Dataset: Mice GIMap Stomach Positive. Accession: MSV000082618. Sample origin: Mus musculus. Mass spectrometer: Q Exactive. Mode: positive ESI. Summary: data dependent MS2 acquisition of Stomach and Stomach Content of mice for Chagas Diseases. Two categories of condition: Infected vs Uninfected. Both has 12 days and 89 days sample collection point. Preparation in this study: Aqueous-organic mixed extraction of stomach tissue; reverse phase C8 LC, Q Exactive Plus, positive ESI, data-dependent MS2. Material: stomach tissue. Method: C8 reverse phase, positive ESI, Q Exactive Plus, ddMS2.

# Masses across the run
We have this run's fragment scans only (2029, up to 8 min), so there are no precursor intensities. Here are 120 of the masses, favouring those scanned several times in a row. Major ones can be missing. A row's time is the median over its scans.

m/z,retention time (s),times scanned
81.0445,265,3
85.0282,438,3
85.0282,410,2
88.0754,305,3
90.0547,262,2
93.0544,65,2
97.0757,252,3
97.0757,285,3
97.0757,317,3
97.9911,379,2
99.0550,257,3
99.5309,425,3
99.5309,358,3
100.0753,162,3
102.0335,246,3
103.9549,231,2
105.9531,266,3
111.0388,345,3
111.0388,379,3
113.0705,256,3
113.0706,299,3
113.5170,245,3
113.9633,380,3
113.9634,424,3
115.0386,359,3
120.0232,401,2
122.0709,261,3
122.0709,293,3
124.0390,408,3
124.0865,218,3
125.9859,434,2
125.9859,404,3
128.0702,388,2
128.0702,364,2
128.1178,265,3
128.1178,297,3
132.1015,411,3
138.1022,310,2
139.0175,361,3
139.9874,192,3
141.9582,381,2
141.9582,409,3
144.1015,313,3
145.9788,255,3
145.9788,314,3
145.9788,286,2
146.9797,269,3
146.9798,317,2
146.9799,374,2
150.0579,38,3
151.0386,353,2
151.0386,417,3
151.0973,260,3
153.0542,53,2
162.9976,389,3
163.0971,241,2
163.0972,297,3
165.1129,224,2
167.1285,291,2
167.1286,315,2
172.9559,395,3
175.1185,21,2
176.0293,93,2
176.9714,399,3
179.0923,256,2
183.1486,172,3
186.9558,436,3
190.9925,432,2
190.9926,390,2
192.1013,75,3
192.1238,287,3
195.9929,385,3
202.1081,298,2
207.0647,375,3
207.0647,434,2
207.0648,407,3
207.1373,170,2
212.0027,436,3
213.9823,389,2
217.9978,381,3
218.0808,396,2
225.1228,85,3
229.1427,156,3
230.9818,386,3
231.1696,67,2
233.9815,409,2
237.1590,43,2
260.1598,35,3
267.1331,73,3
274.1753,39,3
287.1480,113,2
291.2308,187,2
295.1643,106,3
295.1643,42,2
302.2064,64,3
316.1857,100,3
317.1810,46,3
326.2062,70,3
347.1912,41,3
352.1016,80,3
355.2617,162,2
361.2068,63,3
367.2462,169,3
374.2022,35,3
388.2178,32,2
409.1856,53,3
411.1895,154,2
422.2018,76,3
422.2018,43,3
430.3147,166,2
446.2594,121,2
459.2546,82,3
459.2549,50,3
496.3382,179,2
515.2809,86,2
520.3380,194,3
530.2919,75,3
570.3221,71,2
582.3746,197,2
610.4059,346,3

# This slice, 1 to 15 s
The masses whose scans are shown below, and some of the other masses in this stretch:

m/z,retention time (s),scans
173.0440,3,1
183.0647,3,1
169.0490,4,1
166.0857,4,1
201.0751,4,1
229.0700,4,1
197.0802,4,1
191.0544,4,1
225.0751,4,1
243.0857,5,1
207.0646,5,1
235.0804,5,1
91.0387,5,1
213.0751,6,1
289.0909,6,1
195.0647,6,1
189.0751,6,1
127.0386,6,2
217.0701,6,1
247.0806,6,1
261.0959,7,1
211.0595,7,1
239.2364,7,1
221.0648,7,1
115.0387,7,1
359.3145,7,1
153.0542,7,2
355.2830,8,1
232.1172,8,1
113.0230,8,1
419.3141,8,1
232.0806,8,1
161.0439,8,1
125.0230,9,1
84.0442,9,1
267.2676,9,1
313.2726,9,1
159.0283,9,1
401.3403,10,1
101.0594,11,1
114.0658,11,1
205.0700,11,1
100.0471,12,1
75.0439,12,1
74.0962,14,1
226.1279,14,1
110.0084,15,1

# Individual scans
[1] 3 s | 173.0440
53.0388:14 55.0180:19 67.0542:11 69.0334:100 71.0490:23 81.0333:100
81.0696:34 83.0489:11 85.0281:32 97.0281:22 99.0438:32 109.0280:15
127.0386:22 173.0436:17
The ion is C7H9O5+. Estimated probability 0.93.
Peak assignments:
- m/z 173.0436 C7H9O5+ (precursor)
- m/z 127.0386 C6H7O3+
- m/z 109.0280 C6H5O2+
- m/z 99.0438 C5H7O2+
- m/z 97.0281 C5H5O2+
- m/z 85.0281 C4H5O2+
- m/z 83.0489 C5H7O+
- m/z 81.0333 C5H5O+
- m/z 71.0490 C4H7O+
- m/z 69.0334 C4H5O+
- m/z 67.0542 C5H7+
- m/z 55.0180 C3H3O+
- m/z 53.0388 C4H5+

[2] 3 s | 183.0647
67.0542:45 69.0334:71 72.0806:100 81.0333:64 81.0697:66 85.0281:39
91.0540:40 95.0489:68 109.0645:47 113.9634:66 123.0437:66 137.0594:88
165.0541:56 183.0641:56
The ion is C9H11O4+. Estimated probability 1.00.
Peak assignments:
- m/z 183.0641 C9H11O4+ (precursor)
- m/z 165.0541 C9H9O3+
- m/z 137.0594 C8H9O2+
- m/z 123.0437 C7H7O2+
- m/z 109.0645 C7H9O+
- m/z 95.0489 C6H7O+
- m/z 91.0540 C7H7+
- m/z 85.0281 C4H5O2+
- m/z 81.0697 C6H9+
- m/z 81.0333 C5H5O+
- m/z 69.0334 C4H5O+
- m/z 67.0542 C5H7+
Chance of each structure for C9H10O4 [M+H]+:
- 13% Hydroxyphenyllactic acid, O=C(O)C(O)Cc1ccc(O)cc1
- 87% not listed

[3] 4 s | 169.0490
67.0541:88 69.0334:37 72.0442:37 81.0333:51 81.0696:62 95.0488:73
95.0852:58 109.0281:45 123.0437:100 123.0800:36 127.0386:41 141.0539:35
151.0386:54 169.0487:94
Losses from the precursor: H2O to 151.0386, CH2O2 to 123.0437, C2H4O2 to 109.0281, C2H2O3 to 95.0488. Low-mass fragments fit 141.0539 C7H9O3+, 127.0386 C6H7O3+, 123.0437 C7H7O2+, 109.0281 C6H5O2+, 95.0488 C6H7O+, 81.0696 C6H9+, 81.0333 C5H5O+, 69.0334 C4H5O+, 67.0541 C5H7+.

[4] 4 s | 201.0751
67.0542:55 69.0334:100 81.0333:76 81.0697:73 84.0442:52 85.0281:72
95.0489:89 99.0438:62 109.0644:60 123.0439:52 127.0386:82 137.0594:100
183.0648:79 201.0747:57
Losses from the precursor: H2O to 183.0648, CH2O2 + H2O to 137.0594, C5H8O4 to 69.0334. Low-mass fragments fit 137.0594 C8H9O2+, 127.0386 C6H7O3+, 123.0439 C7H7O2+, 109.0644 C7H9O+, 99.0438 C5H7O2+, 95.0489 C6H7O+, 85.0281 C4H5O2+, 84.0442 C4H6NO+, 81.0697 C6H9+, 81.0333 C5H5O+, 69.0334 C4H5O+, 67.0542 C5H7+. Often a marker: 84.0442 (glutamate or glutamine fragment); isomers are possible.

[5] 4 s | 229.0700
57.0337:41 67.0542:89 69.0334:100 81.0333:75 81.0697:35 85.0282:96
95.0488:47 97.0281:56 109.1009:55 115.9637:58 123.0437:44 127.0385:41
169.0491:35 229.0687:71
Level 4: C10H13O6+.
Peak assignments:
- m/z 229.0687 C10H13O6+ (precursor)
- m/z 169.0491 C8H9O4+
- m/z 127.0385 C6H7O3+
- m/z 123.0437 C7H7O2+
- m/z 97.0281 C5H5O2+
- m/z 95.0488 C6H7O+
- m/z 85.0282 C4H5O2+
- m/z 81.0697 C6H9+
- m/z 81.0333 C5H5O+
- m/z 69.0334 C4H5O+
- m/z 67.0542 C5H7+
- m/z 57.0337 C3H5O+

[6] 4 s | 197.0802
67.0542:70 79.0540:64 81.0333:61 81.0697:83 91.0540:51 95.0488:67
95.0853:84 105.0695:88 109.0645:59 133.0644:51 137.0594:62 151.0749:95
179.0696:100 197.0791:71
Losses from the precursor: H2O to 179.0696, CH2O2 to 151.0749, C2H4O2 to 137.0594, CH2O2 + H2O to 133.0644. Low-mass fragments fit 151.0749 C9H11O2+, 137.0594 C8H9O2+, 109.0645 C7H9O+, 105.0695 C8H9+, 95.0853 C7H11+, 95.0488 C6H7O+, 91.0540 C7H7+, 81.0697 C6H9+, 81.0333 C5H5O+, 79.0540 C6H7+, 67.0542 C5H7+. Often a marker: 91.0540 (benzyl or tropylium); isomers are possible.

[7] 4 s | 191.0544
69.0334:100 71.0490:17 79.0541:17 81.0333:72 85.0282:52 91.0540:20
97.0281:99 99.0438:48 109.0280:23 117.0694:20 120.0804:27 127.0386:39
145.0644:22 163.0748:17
Formula only (level 4): C7H10O6, [M+H]+.
Peak assignments:
- m/z 127.0386 C6H7O3+
- m/z 109.0280 C6H5O2+
- m/z 99.0438 C5H7O2+
- m/z 97.0281 C5H5O2+
- m/z 85.0282 C4H5O2+
- m/z 81.0333 C5H5O+
- m/z 79.0541 C6H7+
- m/z 71.0490 C4H7O+
- m/z 69.0334 C4H5O+

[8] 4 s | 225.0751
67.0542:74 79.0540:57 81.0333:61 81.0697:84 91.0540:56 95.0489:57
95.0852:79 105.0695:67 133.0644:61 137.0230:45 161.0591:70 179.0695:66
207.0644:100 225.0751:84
Losses from the precursor: H2O to 207.0644, CH2O2 to 179.0695, CH2O2 + H2O to 161.0591. Low-mass fragments fit 105.0695 C8H9+, 95.0852 C7H11+, 95.0489 C6H7O+, 91.0540 C7H7+, 81.0697 C6H9+, 81.0333 C5H5O+, 79.0540 C6H7+, 67.0542 C5H7+. Often a marker: 91.0540 (benzyl or tropylium); isomers are possible.

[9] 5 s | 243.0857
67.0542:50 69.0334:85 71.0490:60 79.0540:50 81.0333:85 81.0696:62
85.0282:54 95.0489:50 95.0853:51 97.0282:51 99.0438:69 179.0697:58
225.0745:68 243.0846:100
Level 4: C11H14O6 | [M+H]+.
Peak assignments:
- m/z 243.0846 C11H15O6+ (precursor)
- m/z 225.0745 C11H13O5+
- m/z 179.0697 C10H11O3+
- m/z 99.0438 C5H7O2+
- m/z 97.0282 C5H5O2+
- m/z 95.0853 C7H11+
- m/z 95.0489 C6H7O+
- m/z 85.0282 C4H5O2+
- m/z 81.0696 C6H9+
- m/z 81.0333 C5H5O+
- m/z 79.0540 C6H7+
- m/z 71.0490 C4H7O+
- m/z 69.0334 C4H5O+
- m/z 67.0542 C5H7+

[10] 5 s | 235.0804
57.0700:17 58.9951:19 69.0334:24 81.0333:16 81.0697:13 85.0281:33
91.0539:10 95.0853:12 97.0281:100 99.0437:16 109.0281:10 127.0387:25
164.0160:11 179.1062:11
Ion formula probably C9H15O7+. Estimated probability 0.70.
Peak assignments:
- m/z 127.0387 C6H7O3+
- m/z 109.0281 C6H5O2+
- m/z 99.0437 C5H7O2+
- m/z 97.0281 C5H5O2+
- m/z 95.0853 C7H11+
- m/z 91.0539 C7H7+
- m/z 85.0281 C4H5O2+
- m/z 81.0697 C6H9+
- m/z 81.0333 C5H5O+
- m/z 69.0334 C4H5O+
- m/z 57.0700 C4H9+

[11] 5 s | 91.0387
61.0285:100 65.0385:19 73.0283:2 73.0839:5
Ion C3H7O3+, likely [M+H]+ of C3H6O3; structure open. Estimated probability 1.00.
Peak assignments:
- m/z 61.0285 C2H5O2+
Chance of each structure for C3H6O3 [M+H]+:
- 16% 3-hydroxypropionic acid, O=C(O)CCO
- 4% Dihydroxyacetone, O=C(CO)CO
- 80% not listed

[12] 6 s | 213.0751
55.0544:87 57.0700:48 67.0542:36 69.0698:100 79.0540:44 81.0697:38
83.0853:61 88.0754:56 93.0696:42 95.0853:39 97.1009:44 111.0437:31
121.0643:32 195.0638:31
Losses from the precursor: H2O to 195.0638. Low-mass fragments fit 121.0643 C8H9O+, 111.0437 C6H7O2+, 95.0853 C7H11+, 93.0696 C7H9+, 83.0853 C6H11+, 81.0697 C6H9+, 79.0540 C6H7+, 69.0698 C5H9+, 67.0542 C5H7+, 57.0700 C4H9+, 55.0544 C4H7+.

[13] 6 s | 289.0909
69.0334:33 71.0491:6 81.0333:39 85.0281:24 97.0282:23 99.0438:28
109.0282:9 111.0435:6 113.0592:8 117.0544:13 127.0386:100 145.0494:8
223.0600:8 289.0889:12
The ion is C12H17O8+. Estimated probability 1.00.
Peak assignments:
- m/z 289.0889 C12H17O8+ (precursor)
- m/z 223.0600 C11H11O5+
- m/z 145.0494 C6H9O4+
- m/z 127.0386 C6H7O3+
- m/z 117.0544 C5H9O3+
- m/z 113.0592 C6H9O2+
- m/z 111.0435 C6H7O2+
- m/z 109.0282 C6H5O2+
- m/z 99.0438 C5H7O2+
- m/z 97.0282 C5H5O2+
- m/z 85.0281 C4H5O2+
- m/z 81.0333 C5H5O+
- m/z 71.0491 C4H7O+
- m/z 69.0334 C4H5O+

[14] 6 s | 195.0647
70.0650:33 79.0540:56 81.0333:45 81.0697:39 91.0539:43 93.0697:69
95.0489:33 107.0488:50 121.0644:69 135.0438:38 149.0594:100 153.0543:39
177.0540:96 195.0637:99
Losses from the precursor: H2O to 177.0540, C2H2O to 153.0543, CH2O2 to 149.0594, C2H2O3 to 121.0644. Low-mass fragments fit 153.0543 C8H9O3+, 121.0644 C8H9O+, 107.0488 C7H7O+, 95.0489 C6H7O+, 93.0697 C7H9+, 91.0539 C7H7+, 81.0697 C6H9+, 81.0333 C5H5O+, 79.0540 C6H7+. Often a marker: 91.0539 (benzyl or tropylium); isomers are possible.

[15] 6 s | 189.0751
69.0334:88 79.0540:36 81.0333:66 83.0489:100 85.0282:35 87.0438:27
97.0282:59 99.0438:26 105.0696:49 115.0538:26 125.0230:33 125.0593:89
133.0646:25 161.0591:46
The ion is C8H13O5+. Estimated probability 0.95.
Peak assignments:
- m/z 125.0593 C7H9O2+
- m/z 125.0230 C6H5O3+
- m/z 99.0438 C5H7O2+
- m/z 97.0282 C5H5O2+
- m/z 87.0438 C4H7O2+
- m/z 85.0282 C4H5O2+
- m/z 83.0489 C5H7O+
- m/z 81.0333 C5H5O+
- m/z 79.0540 C6H7+
- m/z 69.0334 C4H5O+

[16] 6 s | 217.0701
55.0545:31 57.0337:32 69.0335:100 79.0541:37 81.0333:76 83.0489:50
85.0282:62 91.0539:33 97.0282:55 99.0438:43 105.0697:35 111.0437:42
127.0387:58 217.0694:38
Formula only (level 4): C9H12O6, [M+H]+.
Peak assignments:
- m/z 217.0694 C9H13O6+ (precursor)
- m/z 127.0387 C6H7O3+
- m/z 111.0437 C6H7O2+
- m/z 105.0697 C8H9+
- m/z 99.0438 C5H7O2+
- m/z 97.0282 C5H5O2+
- m/z 91.0539 C7H7+
- m/z 85.0282 C4H5O2+
- m/z 83.0489 C5H7O+
- m/z 81.0333 C5H5O+
- m/z 79.0541 C6H7+
- m/z 69.0335 C4H5O+
- m/z 57.0337 C3H5O+
- m/z 55.0545 C4H7+

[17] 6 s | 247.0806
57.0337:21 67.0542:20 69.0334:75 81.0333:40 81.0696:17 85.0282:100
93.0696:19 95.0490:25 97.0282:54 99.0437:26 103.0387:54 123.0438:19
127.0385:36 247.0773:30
The ion is C10H15O7+. Estimated probability 0.97.
Peak assignments:
- m/z 127.0385 C6H7O3+
- m/z 123.0438 C7H7O2+
- m/z 103.0387 C4H7O3+
- m/z 99.0437 C5H7O2+
- m/z 97.0282 C5H5O2+
- m/z 95.0490 C6H7O+
- m/z 93.0696 C7H9+
- m/z 85.0282 C4H5O2+
- m/z 81.0696 C6H9+
- m/z 81.0333 C5H5O+
- m/z 69.0334 C4H5O+
- m/z 67.0542 C5H7+
- m/z 57.0337 C3H5O+

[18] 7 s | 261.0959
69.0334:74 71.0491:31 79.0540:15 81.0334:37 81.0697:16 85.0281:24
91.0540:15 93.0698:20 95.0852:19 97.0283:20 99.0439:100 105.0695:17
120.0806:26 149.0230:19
Formula only (level 4): ion C11H17O7+; adduct uncertain.
Peak assignments:
- m/z 149.0230 C8H5O3+
- m/z 105.0695 C8H9+
- m/z 99.0439 C5H7O2+
- m/z 97.0283 C5H5O2+
- m/z 95.0852 C7H11+
- m/z 93.0698 C7H9+
- m/z 91.0540 C7H7+
- m/z 85.0281 C4H5O2+
- m/z 81.0697 C6H9+
- m/z 81.0334 C5H5O+
- m/z 79.0540 C6H7+
- m/z 71.0491 C4H7O+
- m/z 69.0334 C4H5O+

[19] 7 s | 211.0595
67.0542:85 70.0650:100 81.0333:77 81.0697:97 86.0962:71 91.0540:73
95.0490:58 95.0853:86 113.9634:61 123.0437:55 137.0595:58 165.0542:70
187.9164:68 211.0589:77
Losses from the precursor: CH2O2 to 165.0542, C2H2O3 to 137.0595. Low-mass fragments fit 137.0595 C8H9O2+, 123.0437 C7H7O2+, 95.0490 C6H7O+, 91.0540 C7H7+, 81.0697 C6H9+, 81.0333 C5H5O+, 67.0542 C5H7+. Often a marker: 91.0540 (benzyl or tropylium); isomers are possible.

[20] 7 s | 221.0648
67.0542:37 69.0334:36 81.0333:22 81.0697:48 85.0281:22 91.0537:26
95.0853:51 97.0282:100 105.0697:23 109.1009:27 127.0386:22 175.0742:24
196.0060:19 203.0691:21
Ion formula probably C8H13O7+. Estimated probability 0.87.
Peak assignments:
- m/z 127.0386 C6H7O3+
- m/z 97.0282 C5H5O2+
- m/z 91.0537 C7H7+
- m/z 85.0281 C4H5O2+
- m/z 81.0697 C6H9+
- m/z 81.0333 C5H5O+
- m/z 69.0334 C4H5O+
- m/z 67.0542 C5H7+

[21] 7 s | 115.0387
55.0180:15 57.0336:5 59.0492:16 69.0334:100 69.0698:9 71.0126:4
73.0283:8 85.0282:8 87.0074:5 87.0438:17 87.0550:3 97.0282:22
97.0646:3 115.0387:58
The ion is C5H7O3+. May be an in-source fragment. Estimated probability 1.00.
Peak assignments:
- m/z 115.0387 C5H7O3+ (precursor)
- m/z 97.0282 C5H5O2+
- m/z 87.0438 C4H7O2+
- m/z 87.0074 C3H3O3+
- m/z 85.0282 C4H5O2+
- m/z 73.0283 C3H5O2+
- m/z 71.0126 C3H3O2+
- m/z 69.0334 C4H5O+
- m/z 59.0492 C3H7O+
- m/z 57.0336 C3H5O+
- m/z 55.0180 C3H3O+

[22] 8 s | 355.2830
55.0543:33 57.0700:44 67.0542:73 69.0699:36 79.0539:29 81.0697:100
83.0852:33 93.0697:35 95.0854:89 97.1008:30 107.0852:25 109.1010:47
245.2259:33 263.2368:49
Ion C21H39O4+, likely [M+H]+ of C21H38O4; structure open. Estimated probability 0.95.
Peak assignments:
- m/z 263.2368 C18H31O+
- m/z 245.2259 C18H29+
- m/z 109.1010 C8H13+
- m/z 107.0852 C8H11+
- m/z 97.1008 C7H13+
- m/z 95.0854 C7H11+
- m/z 93.0697 C7H9+
- m/z 83.0852 C6H11+
- m/z 81.0697 C6H9+
- m/z 79.0539 C6H7+
- m/z 69.0699 C5H9+
- m/z 67.0542 C5H7+
- m/z 57.0700 C4H9+
- m/z 55.0543 C4H7+

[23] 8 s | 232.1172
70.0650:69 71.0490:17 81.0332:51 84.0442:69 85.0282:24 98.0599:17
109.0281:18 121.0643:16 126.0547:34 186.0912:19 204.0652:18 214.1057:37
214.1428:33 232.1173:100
The ion is C10H18NO5+. Estimated probability 0.99.
Peak assignments:
- m/z 232.1173 C10H18NO5+ (precursor)
- m/z 126.0547 C6H8NO2+
- m/z 121.0643 C8H9O+
- m/z 109.0281 C6H5O2+
- m/z 98.0599 C5H8NO+
- m/z 85.0282 C4H5O2+
- m/z 84.0442 C4H6NO+
- m/z 81.0332 C5H5O+
- m/z 71.0490 C4H7O+
- m/z 70.0650 C4H8N+
Chance of each structure for C10H19NO6 [M+H-H2O]+:
- 24% CCCC(=O)NC1C(O)OC(CO)C(O)C1O
- 4% CCCC(=O)NC(C=O)C(O)C(O)C(O)CO
- 72% not listed

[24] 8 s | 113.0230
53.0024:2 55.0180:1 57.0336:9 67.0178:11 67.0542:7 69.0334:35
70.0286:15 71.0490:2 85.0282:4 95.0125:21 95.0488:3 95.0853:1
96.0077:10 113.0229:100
Tentatively 3-Furoic acid, O=C(O)c1ccoc1 or a related isomer (C5H4O3, [M+H]+). Estimated probability 0.64.
Peak assignments:
- m/z 113.0229 C5H5O3+ (precursor)
- m/z 95.0125 C5H3O2+
- m/z 85.0282 C4H5O2+
- m/z 69.0334 C4H5O+
- m/z 67.0178 C4H3O+
- m/z 57.0336 C3H5O+
- m/z 53.0024 C3HO+
Chance of each structure for C5H4O3 [M+H]+:
- 22% 3-Furoic acid, O=C(O)c1ccoc1
- 5% 5-hydroxypyran-2-one, O=c1ccc(O)co1
- 3% 6-hydroxypyran-2-one, O=c1cccc(O)o1
- 70% not listed

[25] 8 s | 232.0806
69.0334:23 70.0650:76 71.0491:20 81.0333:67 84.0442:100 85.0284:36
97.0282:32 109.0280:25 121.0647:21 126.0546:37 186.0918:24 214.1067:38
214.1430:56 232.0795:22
The ion is C9H14NO6+. Estimated probability 1.00.
Peak assignments:
- m/z 232.0795 C9H14NO6+ (precursor)
- m/z 126.0546 C6H8NO2+
- m/z 121.0647 C8H9O+
- m/z 109.0280 C6H5O2+
- m/z 97.0282 C5H5O2+
- m/z 85.0284 C4H5O2+
- m/z 84.0442 C4H6NO+
- m/z 81.0333 C5H5O+
- m/z 71.0491 C4H7O+
- m/z 70.0650 C4H8N+
- m/z 69.0334 C4H5O+
Chance of each structure for C9H15NO7 [M+H-H2O]+:
- 8% CC(=O)N(C=O)C1C(O)OC(CO)C(O)C1O
- 3% CC(=O)NC1C(C(=O)O)OC(CO)C(O)C1O
- 89% not listed

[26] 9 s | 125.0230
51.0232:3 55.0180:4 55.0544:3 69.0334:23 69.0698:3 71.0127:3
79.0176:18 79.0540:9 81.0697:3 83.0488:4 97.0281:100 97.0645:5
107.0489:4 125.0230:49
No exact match. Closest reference: Hydroquinone, Oc1ccc(O)cc1 ([M+H]+ 111.0441), shifted by +13.9793 (+O -H2). (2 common, 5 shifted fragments) Ion C6H5O3+, neutral C6H4O3. Likely change: CH2 oxidized to a carbonyl. Treat the relationship as a lead only.
Peak assignments:
- m/z 125.0230 C6H5O3+ (precursor)
- m/z 97.0281 C5H5O2+
- m/z 79.0176 C5H3O+
- m/z 69.0334 C4H5O+
- m/z 55.0180 C3H3O+

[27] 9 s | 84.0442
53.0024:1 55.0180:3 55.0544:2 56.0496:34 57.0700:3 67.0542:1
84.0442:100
Ion C4H6NO+, likely [M+H]+ of C4H5NO; structure open. Estimated probability 0.83.
Peak assignments:
- m/z 84.0442 C4H6NO+ (precursor)
- m/z 56.0496 C3H6N+
- m/z 55.0180 C3H3O+

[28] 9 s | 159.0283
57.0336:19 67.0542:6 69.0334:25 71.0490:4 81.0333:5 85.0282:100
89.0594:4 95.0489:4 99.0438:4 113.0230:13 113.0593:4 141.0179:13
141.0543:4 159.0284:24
The ion is C6H7O5+. Estimated probability 0.98.
Peak assignments:
- m/z 159.0284 C6H7O5+ (precursor)
- m/z 141.0179 C6H5O4+
- m/z 113.0230 C5H5O3+
- m/z 85.0282 C4H5O2+
- m/z 81.0333 C5H5O+
- m/z 69.0334 C4H5O+
- m/z 57.0336 C3H5O+

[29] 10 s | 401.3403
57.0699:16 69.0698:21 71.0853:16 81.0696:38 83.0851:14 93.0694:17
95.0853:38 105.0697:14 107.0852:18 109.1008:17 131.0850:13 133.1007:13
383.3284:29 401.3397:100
Ion C27H45O2+, likely [M+H]+ of C27H44O2; structure open. Estimated probability 0.82.
Peak assignments:
- m/z 401.3397 C27H45O2+ (precursor)
- m/z 133.1007 C10H13+
- m/z 131.0850 C10H11+
- m/z 109.1008 C8H13+
- m/z 107.0852 C8H11+
- m/z 105.0697 C8H9+
- m/z 95.0853 C7H11+
- m/z 93.0694 C7H9+
- m/z 83.0851 C6H11+
- m/z 81.0696 C6H9+
- m/z 71.0853 C5H11+
- m/z 69.0698 C5H9+
- m/z 57.0699 C4H9+
Chance of each structure for C27H44O2 [M+H]+:
- 14% 5alpha-Cholestane-3,6-dione, CC(C)CCCC(C)C1CCC2C3CC(=O)C4CC(=O)CCC4(C)C3CCC12C
- 7% CC(C)CCCC(C)C1CCC2C3CCC4(O)C(=O)C=CCC4(C)C3CCC12C
- 4% CC(C)CCCC(C)C1CCC2C3C(C=O)=C4CC(O)CCC4(C)C3CCC12C
- 4% alfacalcidol, C=C1C(=CC=C2CCCC3(C)C2CCC3C(C)CCCC(C)C)CC(O)CC1O
- 3% CC(C)CCCC(C)C1CCC2C3CCC45OC4C(=O)CCC5(C)C3CCC12C
- 68% not listed

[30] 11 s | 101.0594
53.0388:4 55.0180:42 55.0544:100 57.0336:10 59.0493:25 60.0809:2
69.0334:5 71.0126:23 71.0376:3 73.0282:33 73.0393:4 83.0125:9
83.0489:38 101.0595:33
Ion C5H9O2+, likely [M+H]+ of C5H8O2; structure open. Estimated probability 0.95. Likely class: Lactones.
Peak assignments:
- m/z 101.0595 C5H9O2+ (precursor)
- m/z 83.0489 C5H7O+
- m/z 73.0282 C3H5O2+
- m/z 71.0126 C3H3O2+
- m/z 69.0334 C4H5O+
- m/z 59.0493 C3H7O+
- m/z 57.0336 C3H5O+
- m/z 55.0544 C4H7+
- m/z 55.0180 C3H3O+
- m/z 53.0388 C4H5+
Chance of each structure for C5H8O2 [M+H]+:
- 47% 5-valerolactone, O=C1CCCCO1
- 9% pent-2-enoic acid, CCC=CC(=O)O
- 5% 4-ethyloxetan-2-one, CCC1CC(=O)O1
- 39% not listed

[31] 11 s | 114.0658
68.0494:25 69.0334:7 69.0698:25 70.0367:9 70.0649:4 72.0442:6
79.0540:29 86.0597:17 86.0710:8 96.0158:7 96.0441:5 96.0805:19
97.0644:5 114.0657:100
The ion is C4H8N3O+. A better scan would help confirm this.

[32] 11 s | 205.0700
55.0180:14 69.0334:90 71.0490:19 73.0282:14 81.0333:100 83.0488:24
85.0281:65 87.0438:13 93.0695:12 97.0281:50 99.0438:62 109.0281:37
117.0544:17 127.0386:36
The ion is C8H13O6+. Estimated probability 0.95.
Peak assignments:
- m/z 127.0386 C6H7O3+
- m/z 117.0544 C5H9O3+
- m/z 109.0281 C6H5O2+
- m/z 99.0438 C5H7O2+
- m/z 97.0281 C5H5O2+
- m/z 93.0695 C7H9+
- m/z 87.0438 C4H7O2+
- m/z 85.0281 C4H5O2+
- m/z 83.0488 C5H7O+
- m/z 81.0333 C5H5O+
- m/z 73.0282 C3H5O2+
- m/z 71.0490 C4H7O+
- m/z 69.0334 C4H5O+
- m/z 55.0180 C3H3O+

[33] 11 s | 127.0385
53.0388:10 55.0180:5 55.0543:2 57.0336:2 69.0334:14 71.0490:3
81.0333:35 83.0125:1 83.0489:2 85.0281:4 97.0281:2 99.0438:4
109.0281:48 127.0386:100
The ion is C6H7O3+. Estimated probability 1.00.
Peak assignments:
- m/z 127.0386 C6H7O3+ (precursor)
- m/z 109.0281 C6H5O2+
- m/z 99.0438 C5H7O2+
- m/z 97.0281 C5H5O2+
- m/z 85.0281 C4H5O2+
- m/z 83.0489 C5H7O+
- m/z 81.0333 C5H5O+
- m/z 71.0490 C4H7O+
- m/z 69.0334 C4H5O+
- m/z 55.0180 C3H3O+
- m/z 53.0388 C4H5+

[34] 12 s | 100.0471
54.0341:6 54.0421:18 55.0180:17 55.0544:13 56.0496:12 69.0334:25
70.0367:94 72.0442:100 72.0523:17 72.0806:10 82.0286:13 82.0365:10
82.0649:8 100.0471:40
Ion formula probably C5H7O2+. What was isolated is the M+1 isotope of that ion.

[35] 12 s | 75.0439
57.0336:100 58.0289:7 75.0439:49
Ion C3H7O2+, likely [M+H]+ of C3H6O2; structure open. Estimated probability 0.78.
Peak assignments:
- m/z 75.0439 C3H7O2+ (precursor)
- m/z 57.0336 C3H5O+
Chance of each structure for C3H6O2 [M+H]+:
- 26% Methyl acetate, COC(C)=O
- 6% propionate, CCC(=O)O
- 5% hydroperoxycyclopropane, OOC1CC1
- 63% not listed

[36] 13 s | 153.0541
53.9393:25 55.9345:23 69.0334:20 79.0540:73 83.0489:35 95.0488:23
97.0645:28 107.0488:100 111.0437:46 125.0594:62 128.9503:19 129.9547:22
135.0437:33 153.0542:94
The ion is C8H9O3+. Estimated probability 1.00.
Peak assignments:
- m/z 153.0542 C8H9O3+ (precursor)
- m/z 135.0437 C8H7O2+
- m/z 125.0594 C7H9O2+
- m/z 111.0437 C6H7O2+
- m/z 107.0488 C7H7O+
- m/z 97.0645 C6H9O+
- m/z 95.0488 C6H7O+
- m/z 83.0489 C5H7O+
- m/z 79.0540 C6H7+
- m/z 69.0334 C4H5O+

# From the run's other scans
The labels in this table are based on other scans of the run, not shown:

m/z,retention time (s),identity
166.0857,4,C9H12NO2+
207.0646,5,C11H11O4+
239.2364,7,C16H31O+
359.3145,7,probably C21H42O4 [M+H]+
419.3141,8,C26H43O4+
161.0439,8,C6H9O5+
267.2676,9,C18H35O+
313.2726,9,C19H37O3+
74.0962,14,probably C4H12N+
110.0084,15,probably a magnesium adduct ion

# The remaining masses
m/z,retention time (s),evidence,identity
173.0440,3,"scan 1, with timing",probably [M+H-H2O]+ of the molecule that gives 191.0544 (C7H10O6)
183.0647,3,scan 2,C9H11O4+
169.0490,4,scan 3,unassigned
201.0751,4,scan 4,unassigned
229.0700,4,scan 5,C10H13O6+
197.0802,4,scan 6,unassigned
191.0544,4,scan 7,probably C7H10O6 [M+H]+
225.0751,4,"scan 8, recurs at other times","unassigned (perhaps background, or a peak's tail)"
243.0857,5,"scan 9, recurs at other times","probably C11H14O6 [M+H]+ (perhaps background, or a peak's tail)"
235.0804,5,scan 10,tentatively C9H15O7+
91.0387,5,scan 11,probably C3H6O3 [M+H]+
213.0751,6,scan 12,unassigned
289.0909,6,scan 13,C12H17O8+
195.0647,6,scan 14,unassigned
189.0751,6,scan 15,C8H13O5+
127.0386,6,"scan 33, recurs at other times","C6H7O3+ (perhaps background, or a peak's tail)"
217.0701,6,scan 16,probably C9H12O6 [M+H]+
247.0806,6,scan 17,C10H15O7+
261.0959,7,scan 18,C11H17O7+
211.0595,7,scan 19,unassigned
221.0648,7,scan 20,tentatively C8H13O7+
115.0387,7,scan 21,C5H7O3+
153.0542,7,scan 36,C8H9O3+
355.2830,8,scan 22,probably C21H38O4 [M+H]+
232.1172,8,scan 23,C10H18NO5+
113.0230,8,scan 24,"tentatively 3-Furoic acid or an isomer, C5H4O3 [M+H]+"
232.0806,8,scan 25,C9H14NO6+
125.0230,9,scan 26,probably C6H4O3 [M+H]+
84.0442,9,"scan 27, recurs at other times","probably C4H5NO [M+H]+ (perhaps background, or a peak's tail)"
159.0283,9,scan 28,C6H7O5+
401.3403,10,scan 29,probably C27H44O2 [M+H]+
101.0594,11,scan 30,probably C5H8O2 [M+H]+
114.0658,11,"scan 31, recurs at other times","probably C4H8N3O+ (perhaps background, or a peak's tail)"
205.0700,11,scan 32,C8H13O6+
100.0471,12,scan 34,perhaps an isotope peak of C5H7O2+
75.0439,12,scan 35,probably C3H6O2 [M+H]+
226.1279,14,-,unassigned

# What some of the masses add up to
- At 4 s, 2 masses probably come from one molecule, C7H10O6: 191.0544 [M+H]+ and 173.0440 [M+H-H2O]+.